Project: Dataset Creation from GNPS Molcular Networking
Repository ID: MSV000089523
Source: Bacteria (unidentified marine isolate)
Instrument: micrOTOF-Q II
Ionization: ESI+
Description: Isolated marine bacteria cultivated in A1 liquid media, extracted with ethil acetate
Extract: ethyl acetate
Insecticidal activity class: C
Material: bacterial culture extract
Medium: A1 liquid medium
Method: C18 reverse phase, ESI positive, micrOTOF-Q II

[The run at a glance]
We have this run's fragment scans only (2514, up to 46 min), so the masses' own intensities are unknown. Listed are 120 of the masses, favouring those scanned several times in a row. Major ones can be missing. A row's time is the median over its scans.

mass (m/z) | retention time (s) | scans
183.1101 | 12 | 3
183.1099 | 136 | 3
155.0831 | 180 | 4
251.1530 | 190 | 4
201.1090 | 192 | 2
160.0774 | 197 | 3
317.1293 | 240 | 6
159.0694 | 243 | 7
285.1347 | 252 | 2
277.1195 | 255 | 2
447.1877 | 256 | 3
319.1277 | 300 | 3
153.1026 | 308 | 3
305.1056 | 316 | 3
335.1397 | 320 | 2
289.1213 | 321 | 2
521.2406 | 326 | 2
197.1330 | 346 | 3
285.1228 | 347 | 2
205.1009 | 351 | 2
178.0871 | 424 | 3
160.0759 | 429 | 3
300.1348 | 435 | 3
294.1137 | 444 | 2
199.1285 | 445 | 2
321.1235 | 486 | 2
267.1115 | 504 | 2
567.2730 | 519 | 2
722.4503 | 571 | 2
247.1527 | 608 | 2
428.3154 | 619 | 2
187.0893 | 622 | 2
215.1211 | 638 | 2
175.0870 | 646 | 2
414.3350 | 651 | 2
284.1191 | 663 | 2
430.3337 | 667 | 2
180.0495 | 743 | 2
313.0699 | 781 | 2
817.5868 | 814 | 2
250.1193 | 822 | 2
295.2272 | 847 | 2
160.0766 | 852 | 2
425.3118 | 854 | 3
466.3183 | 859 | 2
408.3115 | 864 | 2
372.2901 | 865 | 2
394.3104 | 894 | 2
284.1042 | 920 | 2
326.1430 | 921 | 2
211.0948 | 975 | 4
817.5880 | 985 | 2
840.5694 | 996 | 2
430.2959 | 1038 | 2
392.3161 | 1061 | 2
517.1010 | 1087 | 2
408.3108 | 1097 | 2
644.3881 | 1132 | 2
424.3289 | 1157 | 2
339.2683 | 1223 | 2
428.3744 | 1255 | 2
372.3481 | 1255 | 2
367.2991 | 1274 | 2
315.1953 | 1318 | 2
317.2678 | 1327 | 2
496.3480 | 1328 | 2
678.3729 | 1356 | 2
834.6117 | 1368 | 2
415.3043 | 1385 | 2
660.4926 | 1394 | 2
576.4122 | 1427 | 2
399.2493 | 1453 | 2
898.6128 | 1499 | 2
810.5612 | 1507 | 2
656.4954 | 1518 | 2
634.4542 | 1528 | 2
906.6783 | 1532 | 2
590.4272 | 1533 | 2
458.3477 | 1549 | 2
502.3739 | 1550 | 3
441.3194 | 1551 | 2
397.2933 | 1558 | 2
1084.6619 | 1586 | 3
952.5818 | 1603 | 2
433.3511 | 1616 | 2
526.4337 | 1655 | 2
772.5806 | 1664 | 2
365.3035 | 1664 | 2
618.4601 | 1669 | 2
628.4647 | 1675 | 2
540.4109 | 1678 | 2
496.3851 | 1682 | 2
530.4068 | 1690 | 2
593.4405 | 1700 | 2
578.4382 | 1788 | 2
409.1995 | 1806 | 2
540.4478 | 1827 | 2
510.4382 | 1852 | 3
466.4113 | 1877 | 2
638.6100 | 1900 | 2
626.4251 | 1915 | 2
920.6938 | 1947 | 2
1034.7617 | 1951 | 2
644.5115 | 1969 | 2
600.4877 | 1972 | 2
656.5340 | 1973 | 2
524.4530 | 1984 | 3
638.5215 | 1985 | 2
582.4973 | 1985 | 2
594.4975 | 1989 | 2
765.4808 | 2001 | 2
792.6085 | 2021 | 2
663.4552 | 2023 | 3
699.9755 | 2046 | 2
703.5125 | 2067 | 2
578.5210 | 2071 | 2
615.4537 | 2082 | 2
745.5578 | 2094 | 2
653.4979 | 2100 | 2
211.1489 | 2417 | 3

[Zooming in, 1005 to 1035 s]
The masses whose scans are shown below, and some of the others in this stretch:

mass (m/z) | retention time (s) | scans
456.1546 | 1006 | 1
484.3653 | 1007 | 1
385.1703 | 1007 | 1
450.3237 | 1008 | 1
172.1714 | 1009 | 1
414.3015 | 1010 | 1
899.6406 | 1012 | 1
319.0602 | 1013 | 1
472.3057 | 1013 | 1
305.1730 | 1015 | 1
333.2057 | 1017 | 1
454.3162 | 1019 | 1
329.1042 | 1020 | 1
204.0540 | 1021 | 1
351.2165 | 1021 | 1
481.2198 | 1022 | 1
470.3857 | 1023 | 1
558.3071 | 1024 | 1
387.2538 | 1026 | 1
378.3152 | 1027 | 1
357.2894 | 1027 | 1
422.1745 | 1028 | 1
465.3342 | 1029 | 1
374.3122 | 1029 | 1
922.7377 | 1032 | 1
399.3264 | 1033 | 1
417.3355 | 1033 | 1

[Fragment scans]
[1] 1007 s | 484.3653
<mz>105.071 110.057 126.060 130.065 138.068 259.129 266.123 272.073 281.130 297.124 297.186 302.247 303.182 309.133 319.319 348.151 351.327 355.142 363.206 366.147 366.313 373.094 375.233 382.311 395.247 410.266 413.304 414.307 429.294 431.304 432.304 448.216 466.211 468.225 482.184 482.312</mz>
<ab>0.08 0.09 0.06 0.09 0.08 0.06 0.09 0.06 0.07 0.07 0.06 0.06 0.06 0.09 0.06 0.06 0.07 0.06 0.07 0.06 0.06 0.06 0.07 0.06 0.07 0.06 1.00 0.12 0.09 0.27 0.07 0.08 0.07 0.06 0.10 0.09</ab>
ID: Fragment formulas: 413.304 C27H41O3+, 382.311 C26H40NO+, 366.313 C26H40N+, 105.071 C8H9+. Ion formula C27H50NO6+; adduct and structure open. (p = 0.93). Likely class: Steroids and steroid derivatives.
Ranked candidates for C27H46O6 [M+NH4]+:
  CC(CCC(O)C(C)C(=O)O)C1CCC2C3C(O)CC4CC(O)CCC4(C)C3CC(O)C12C 0.14
  COCCOC(=O)CCC(C)C1CCC2C3C(O)CC4CC(O)CCC4(C)C3CC(O)C12C 0.11
  CC(CC(O)CC(C)C1CCC2C3C(O)CC4CC(O)CCC4(C)C3CC(O)C12C)C(=O)O 0.06
  CC(CCC(O)C(C)C1CCC2C3C(O)CC4CC(O)CCC4(C)C3CC(O)C12C)C(=O)O 0.06
  CC(CCCC(C)C1CCC2C3C(O)C(O)C4CC(O)CCC4(C)C3CC(O)C12C)C(=O)O 0.05
  other 0.58

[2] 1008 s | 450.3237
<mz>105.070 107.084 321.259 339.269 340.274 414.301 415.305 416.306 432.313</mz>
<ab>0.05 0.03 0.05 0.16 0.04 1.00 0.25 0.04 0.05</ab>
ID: Assigned product ions: 414.301 C26H40NO3+, 339.269 C24H35O+, 321.259 C17H37O5+. Glycoursodeoxycholic acid, CC(CCC(=O)NCC(=O)O)C1CCC2C3C(O)CC4CC(O)CCC4(C)C3CCC12C or a close isomer (C26H43NO5, [M+H]+). (p = 0.98) Likely class: Steroids and steroid derivatives.

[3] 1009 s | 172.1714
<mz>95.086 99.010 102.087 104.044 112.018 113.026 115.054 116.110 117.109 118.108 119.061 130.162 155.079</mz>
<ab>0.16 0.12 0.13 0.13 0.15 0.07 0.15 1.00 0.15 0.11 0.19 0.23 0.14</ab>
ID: Ion formula C10H22NO+; adduct and structure open. Much of the strong signal is not assigned to this ion.

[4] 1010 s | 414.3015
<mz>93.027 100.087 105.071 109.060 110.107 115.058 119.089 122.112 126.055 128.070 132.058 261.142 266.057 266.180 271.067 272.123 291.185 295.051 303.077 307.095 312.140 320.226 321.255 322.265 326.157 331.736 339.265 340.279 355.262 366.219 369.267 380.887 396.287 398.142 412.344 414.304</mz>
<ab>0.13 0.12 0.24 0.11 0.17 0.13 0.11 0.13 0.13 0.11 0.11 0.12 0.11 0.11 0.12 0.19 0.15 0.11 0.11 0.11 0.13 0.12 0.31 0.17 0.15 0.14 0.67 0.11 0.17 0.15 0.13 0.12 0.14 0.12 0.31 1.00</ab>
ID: Losses from the precursor: H2O to 396.287, C2H5NO2 to 339.265. By mass alone: 126.055 C6H8NO2+.

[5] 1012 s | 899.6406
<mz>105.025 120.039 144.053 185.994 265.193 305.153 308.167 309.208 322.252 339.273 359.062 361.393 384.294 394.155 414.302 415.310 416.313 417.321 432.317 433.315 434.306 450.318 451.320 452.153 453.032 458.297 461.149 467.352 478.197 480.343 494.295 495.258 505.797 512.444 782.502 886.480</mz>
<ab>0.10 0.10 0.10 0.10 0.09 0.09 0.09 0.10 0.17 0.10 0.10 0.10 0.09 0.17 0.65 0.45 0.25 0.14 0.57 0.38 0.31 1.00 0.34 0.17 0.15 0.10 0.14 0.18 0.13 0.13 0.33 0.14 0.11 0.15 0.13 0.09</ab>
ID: Elutes with scan 2, and together they fit one molecule, C26H43NO5, as [M+H]+ there and [2M+H]+ here. The ion is then C52H87N2O10+.

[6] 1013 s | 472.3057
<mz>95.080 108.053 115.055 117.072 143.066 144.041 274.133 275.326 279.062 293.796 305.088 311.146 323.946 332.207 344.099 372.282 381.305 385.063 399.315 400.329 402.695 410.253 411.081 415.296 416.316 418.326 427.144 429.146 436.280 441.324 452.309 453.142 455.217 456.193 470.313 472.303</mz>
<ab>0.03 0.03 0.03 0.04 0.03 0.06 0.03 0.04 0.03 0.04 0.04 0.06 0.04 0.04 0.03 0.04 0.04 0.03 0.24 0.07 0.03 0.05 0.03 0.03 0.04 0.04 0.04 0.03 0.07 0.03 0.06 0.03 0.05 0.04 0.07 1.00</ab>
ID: Losses from the precursor: 2 H2O to 436.280. Ion formula C26H43NNaO5+; adduct and structure open. This ion alone may not settle the call.

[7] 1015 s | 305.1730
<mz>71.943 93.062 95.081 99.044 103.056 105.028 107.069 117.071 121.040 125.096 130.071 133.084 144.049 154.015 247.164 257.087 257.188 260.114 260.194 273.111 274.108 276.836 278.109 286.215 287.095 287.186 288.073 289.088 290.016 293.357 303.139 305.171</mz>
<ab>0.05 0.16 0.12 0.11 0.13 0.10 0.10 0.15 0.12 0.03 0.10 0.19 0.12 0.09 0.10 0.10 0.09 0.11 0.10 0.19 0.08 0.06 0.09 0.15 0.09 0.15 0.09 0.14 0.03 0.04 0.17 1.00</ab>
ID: By mass alone: 107.069 C4H11O3+, 99.044 C5H7O2+.

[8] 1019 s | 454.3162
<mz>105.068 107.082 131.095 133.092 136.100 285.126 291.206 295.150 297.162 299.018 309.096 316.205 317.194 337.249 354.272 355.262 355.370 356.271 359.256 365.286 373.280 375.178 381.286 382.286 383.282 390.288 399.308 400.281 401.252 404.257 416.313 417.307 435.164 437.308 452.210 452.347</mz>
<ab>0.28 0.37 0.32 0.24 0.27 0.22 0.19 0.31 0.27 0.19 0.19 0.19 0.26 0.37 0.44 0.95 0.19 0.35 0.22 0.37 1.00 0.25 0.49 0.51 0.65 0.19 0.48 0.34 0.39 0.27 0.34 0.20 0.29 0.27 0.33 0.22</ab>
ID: Losses from the precursor: 3 H2O to 400.281. Candidate ion formulas, none certain: C25H44NO6+ 0.16.

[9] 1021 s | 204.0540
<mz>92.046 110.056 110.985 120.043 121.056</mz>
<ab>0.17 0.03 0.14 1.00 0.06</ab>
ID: Candidate ion formulas, none certain: C7H11ClN3O2+ 0.21.

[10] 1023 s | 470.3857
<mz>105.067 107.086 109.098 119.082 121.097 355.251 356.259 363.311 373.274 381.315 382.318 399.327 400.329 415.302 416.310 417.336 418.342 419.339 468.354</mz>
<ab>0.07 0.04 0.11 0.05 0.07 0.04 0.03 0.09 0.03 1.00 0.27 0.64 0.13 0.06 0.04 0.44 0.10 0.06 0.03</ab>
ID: Assigned ions: 417.336 C27H45O3+, 399.327 C27H43O2+, 381.315 C27H41O+. Tentatively 5beta-Bufol, CC(CCCC(C)(O)CO)C1CCC2C3C(O)CC4CC(O)CCC4(C)C3CC(O)C12C or a related isomer (C27H48O5, [M+NH4]+). (p = 0.55). Likely class: Steroids and steroid derivatives.
Ranked candidates for C27H48O5 [M+NH4]+:
  5beta-Bufol, CC(CCCC(C)(O)CO)C1CCC2C3C(O)CC4CC(O)CCC4(C)C3CC(O)C12C 0.14
  5alpha-cholestan-3beta,6alpha,8beta,15alpha,24S-triol, CC(C)C(O)CCC(C)C1CC(O)C2C1(C)CCC1C3(C)CCC(O)CC3C(O)CC12O 0.06
  5b-Cholestane-3a,7a,12a,24,25-pentol, CC(CCC(O)C(C)(C)O)C1CCC2C3C(O)CC4CC(O)CCC4(C)C3CC(O)C12C 0.06
  5b-Cholestane-3a,7a,12a,23R,25-pentol, CC(CC(O)CC(C)(C)O)C1CCC2C3C(O)CC4CC(O)CCC4(C)C3CC(O)C12C 0.04
  CC(C)C(O)CCC(C)C1CC(O)C2C3C(O)C(O)C4CC(O)CCC4(C)C3CCC12C 0.04
  other 0.66

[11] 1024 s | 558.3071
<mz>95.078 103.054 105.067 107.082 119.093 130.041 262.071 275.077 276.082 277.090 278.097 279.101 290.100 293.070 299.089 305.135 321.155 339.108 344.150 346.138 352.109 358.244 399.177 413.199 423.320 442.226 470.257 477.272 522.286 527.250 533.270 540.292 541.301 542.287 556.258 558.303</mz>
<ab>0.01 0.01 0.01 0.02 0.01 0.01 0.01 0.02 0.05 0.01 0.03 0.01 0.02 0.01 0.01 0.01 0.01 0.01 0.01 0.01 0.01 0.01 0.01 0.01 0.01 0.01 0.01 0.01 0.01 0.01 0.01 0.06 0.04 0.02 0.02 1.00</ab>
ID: Losses from the precursor: H2O to 540.292. Assigned ions: 540.292 C29H43NNaO7+, 423.320 C27H44NaO2+, 399.177 C21H28NaO6+, 344.150 C19H22NO5+, 262.071 C13H12NO5+, 103.054 C8H7+. Tentative composition C29H45NNaO8+. (p = 0.58)

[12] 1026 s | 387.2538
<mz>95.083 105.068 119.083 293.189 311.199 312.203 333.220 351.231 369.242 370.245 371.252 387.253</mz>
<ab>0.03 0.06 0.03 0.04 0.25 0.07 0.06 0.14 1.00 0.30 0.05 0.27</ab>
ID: Losses from the precursor: H2O to 369.242, 2 H2O to 351.231. Tentative composition C24H35O4+. The call may need more than this one scan. (p = 0.57).
Ranked candidates:
  12alpha-hydroxy-3-oxochola-4,6-dien-24-oate, CC(CCC(=O)O)C1CCC2C3C=CC4=CC(=O)CCC4(C)C3CC(O)C12C as [M+H]+ 0.11
  3alpha,12alpha-Dihydroxy-6-oxo-5beta-chol-7-en-24-oic Acid, CC(CCC(=O)O)C1CCC2C3=CC(=O)C4CC(O)CCC4(C)C3CC(O)C21C as [M+H-H2O]+ 0.03
  other 0.86

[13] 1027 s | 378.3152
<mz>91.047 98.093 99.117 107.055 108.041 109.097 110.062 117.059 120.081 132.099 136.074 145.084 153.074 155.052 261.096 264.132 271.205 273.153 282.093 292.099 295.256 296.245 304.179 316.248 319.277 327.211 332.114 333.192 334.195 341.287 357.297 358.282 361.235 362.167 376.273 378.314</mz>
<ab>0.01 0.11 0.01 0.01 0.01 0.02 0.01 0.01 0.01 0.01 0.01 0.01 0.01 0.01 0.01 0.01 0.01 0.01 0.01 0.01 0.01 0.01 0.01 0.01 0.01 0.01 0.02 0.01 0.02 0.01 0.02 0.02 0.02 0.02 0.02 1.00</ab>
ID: By mass alone: 120.081 C8H10N+, 99.117 C7H15+.

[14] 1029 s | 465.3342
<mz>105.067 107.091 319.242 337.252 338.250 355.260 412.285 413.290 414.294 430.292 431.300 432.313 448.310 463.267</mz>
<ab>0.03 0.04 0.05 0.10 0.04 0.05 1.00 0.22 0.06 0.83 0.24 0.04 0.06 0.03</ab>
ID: Fragment formulas: 430.292 C26H40NO4+, 412.285 C26H38NO3+, 337.252 C24H33O+. Ion C26H45N2O5+, likely [M+NH4]+ of C26H41NO5; structure open. (p = 0.96) Likely class: Steroids and steroid derivatives.

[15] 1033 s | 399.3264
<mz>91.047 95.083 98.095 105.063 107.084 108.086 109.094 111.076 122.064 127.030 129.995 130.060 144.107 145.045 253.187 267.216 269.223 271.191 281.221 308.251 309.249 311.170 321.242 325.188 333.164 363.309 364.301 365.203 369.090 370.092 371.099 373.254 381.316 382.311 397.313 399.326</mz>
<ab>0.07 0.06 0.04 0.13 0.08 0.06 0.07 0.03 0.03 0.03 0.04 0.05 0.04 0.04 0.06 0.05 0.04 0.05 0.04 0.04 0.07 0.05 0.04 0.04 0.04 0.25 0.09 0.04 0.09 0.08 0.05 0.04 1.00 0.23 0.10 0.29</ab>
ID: Fragments: 381.316 C27H41O+, 107.084 C8H11+. Tentative composition C27H43O2+. (p = 0.87).
Ranked candidates for C27H44O3 [M+H-H2O]+:
  Calcitriol, C=C1C(=CC=C2CCCC3(C)C2CCC3C(C)CCCC(C)(C)O)CC(O)CC1O 0.24
  Tacalcitol, C=C1C(=CC=C2CCCC3(C)C2CCC3C(C)CCC(O)C(C)C)CC(O)CC1O 0.10
  CC(CCCC(C)(C)O)C1CC(=O)C2=C3CCC4CC(O)CCC4(C)C3CCC21C 0.08
  other 0.58

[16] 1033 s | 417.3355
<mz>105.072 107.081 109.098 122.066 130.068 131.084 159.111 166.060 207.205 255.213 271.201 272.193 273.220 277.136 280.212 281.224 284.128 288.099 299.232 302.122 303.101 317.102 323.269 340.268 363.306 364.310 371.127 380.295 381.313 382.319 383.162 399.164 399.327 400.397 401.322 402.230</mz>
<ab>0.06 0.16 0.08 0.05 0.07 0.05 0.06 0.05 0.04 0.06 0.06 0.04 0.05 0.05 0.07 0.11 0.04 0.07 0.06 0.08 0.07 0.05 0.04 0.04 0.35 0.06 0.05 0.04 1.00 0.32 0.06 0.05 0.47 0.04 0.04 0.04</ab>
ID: Candidate ion formulas, none certain: C27H45O3+ 0.64. Under C27H45O3+: assigned product ions: 399.327 C27H43O2+, 381.313 C27H41O+, 363.306 C27H39+, 273.220 C19H29O+. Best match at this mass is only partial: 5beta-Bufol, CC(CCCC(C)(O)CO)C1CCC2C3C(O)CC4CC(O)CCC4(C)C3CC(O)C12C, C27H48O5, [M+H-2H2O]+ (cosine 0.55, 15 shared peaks).

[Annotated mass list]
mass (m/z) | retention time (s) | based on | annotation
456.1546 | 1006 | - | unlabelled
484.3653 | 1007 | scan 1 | C27H50NO6+
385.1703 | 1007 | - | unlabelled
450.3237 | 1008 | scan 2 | Glycoursodeoxycholic acid or an isomer, C26H43NO5 [M+H]+
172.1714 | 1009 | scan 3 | probably C10H22NO+ (the spectrum may be mixed)
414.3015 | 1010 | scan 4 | unlabelled
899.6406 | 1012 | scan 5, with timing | probably [2M+H]+ of the molecule that gives 450.3237 (Glycoursodeoxycholic acid or an isomer)
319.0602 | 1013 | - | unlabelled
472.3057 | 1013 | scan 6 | probably C26H43NNaO5+
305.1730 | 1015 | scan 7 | unlabelled
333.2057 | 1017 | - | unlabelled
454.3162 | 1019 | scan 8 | unlabelled
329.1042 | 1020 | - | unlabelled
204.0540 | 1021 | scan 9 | unlabelled
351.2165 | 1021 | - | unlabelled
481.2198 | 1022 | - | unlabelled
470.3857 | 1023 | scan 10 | tentatively 5beta-Bufol or an isomer, C27H48O5 [M+NH4]+
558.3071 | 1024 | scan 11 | tentatively C29H45NNaO8+
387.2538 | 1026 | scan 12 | tentatively C24H35O4+
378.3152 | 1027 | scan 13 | unlabelled
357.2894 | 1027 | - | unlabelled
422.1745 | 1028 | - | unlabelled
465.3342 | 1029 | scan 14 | probably C26H41NO5 [M+NH4]+
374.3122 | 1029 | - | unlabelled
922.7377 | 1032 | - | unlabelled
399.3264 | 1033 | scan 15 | tentatively C27H43O2+
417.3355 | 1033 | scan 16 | unlabelled

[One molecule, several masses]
- At 1008 s, 2 masses probably come from one molecule, Glycoursodeoxycholic acid or an isomer (C26H43NO5): 450.3237 [M+H]+ and 899.6406 [2M+H]+.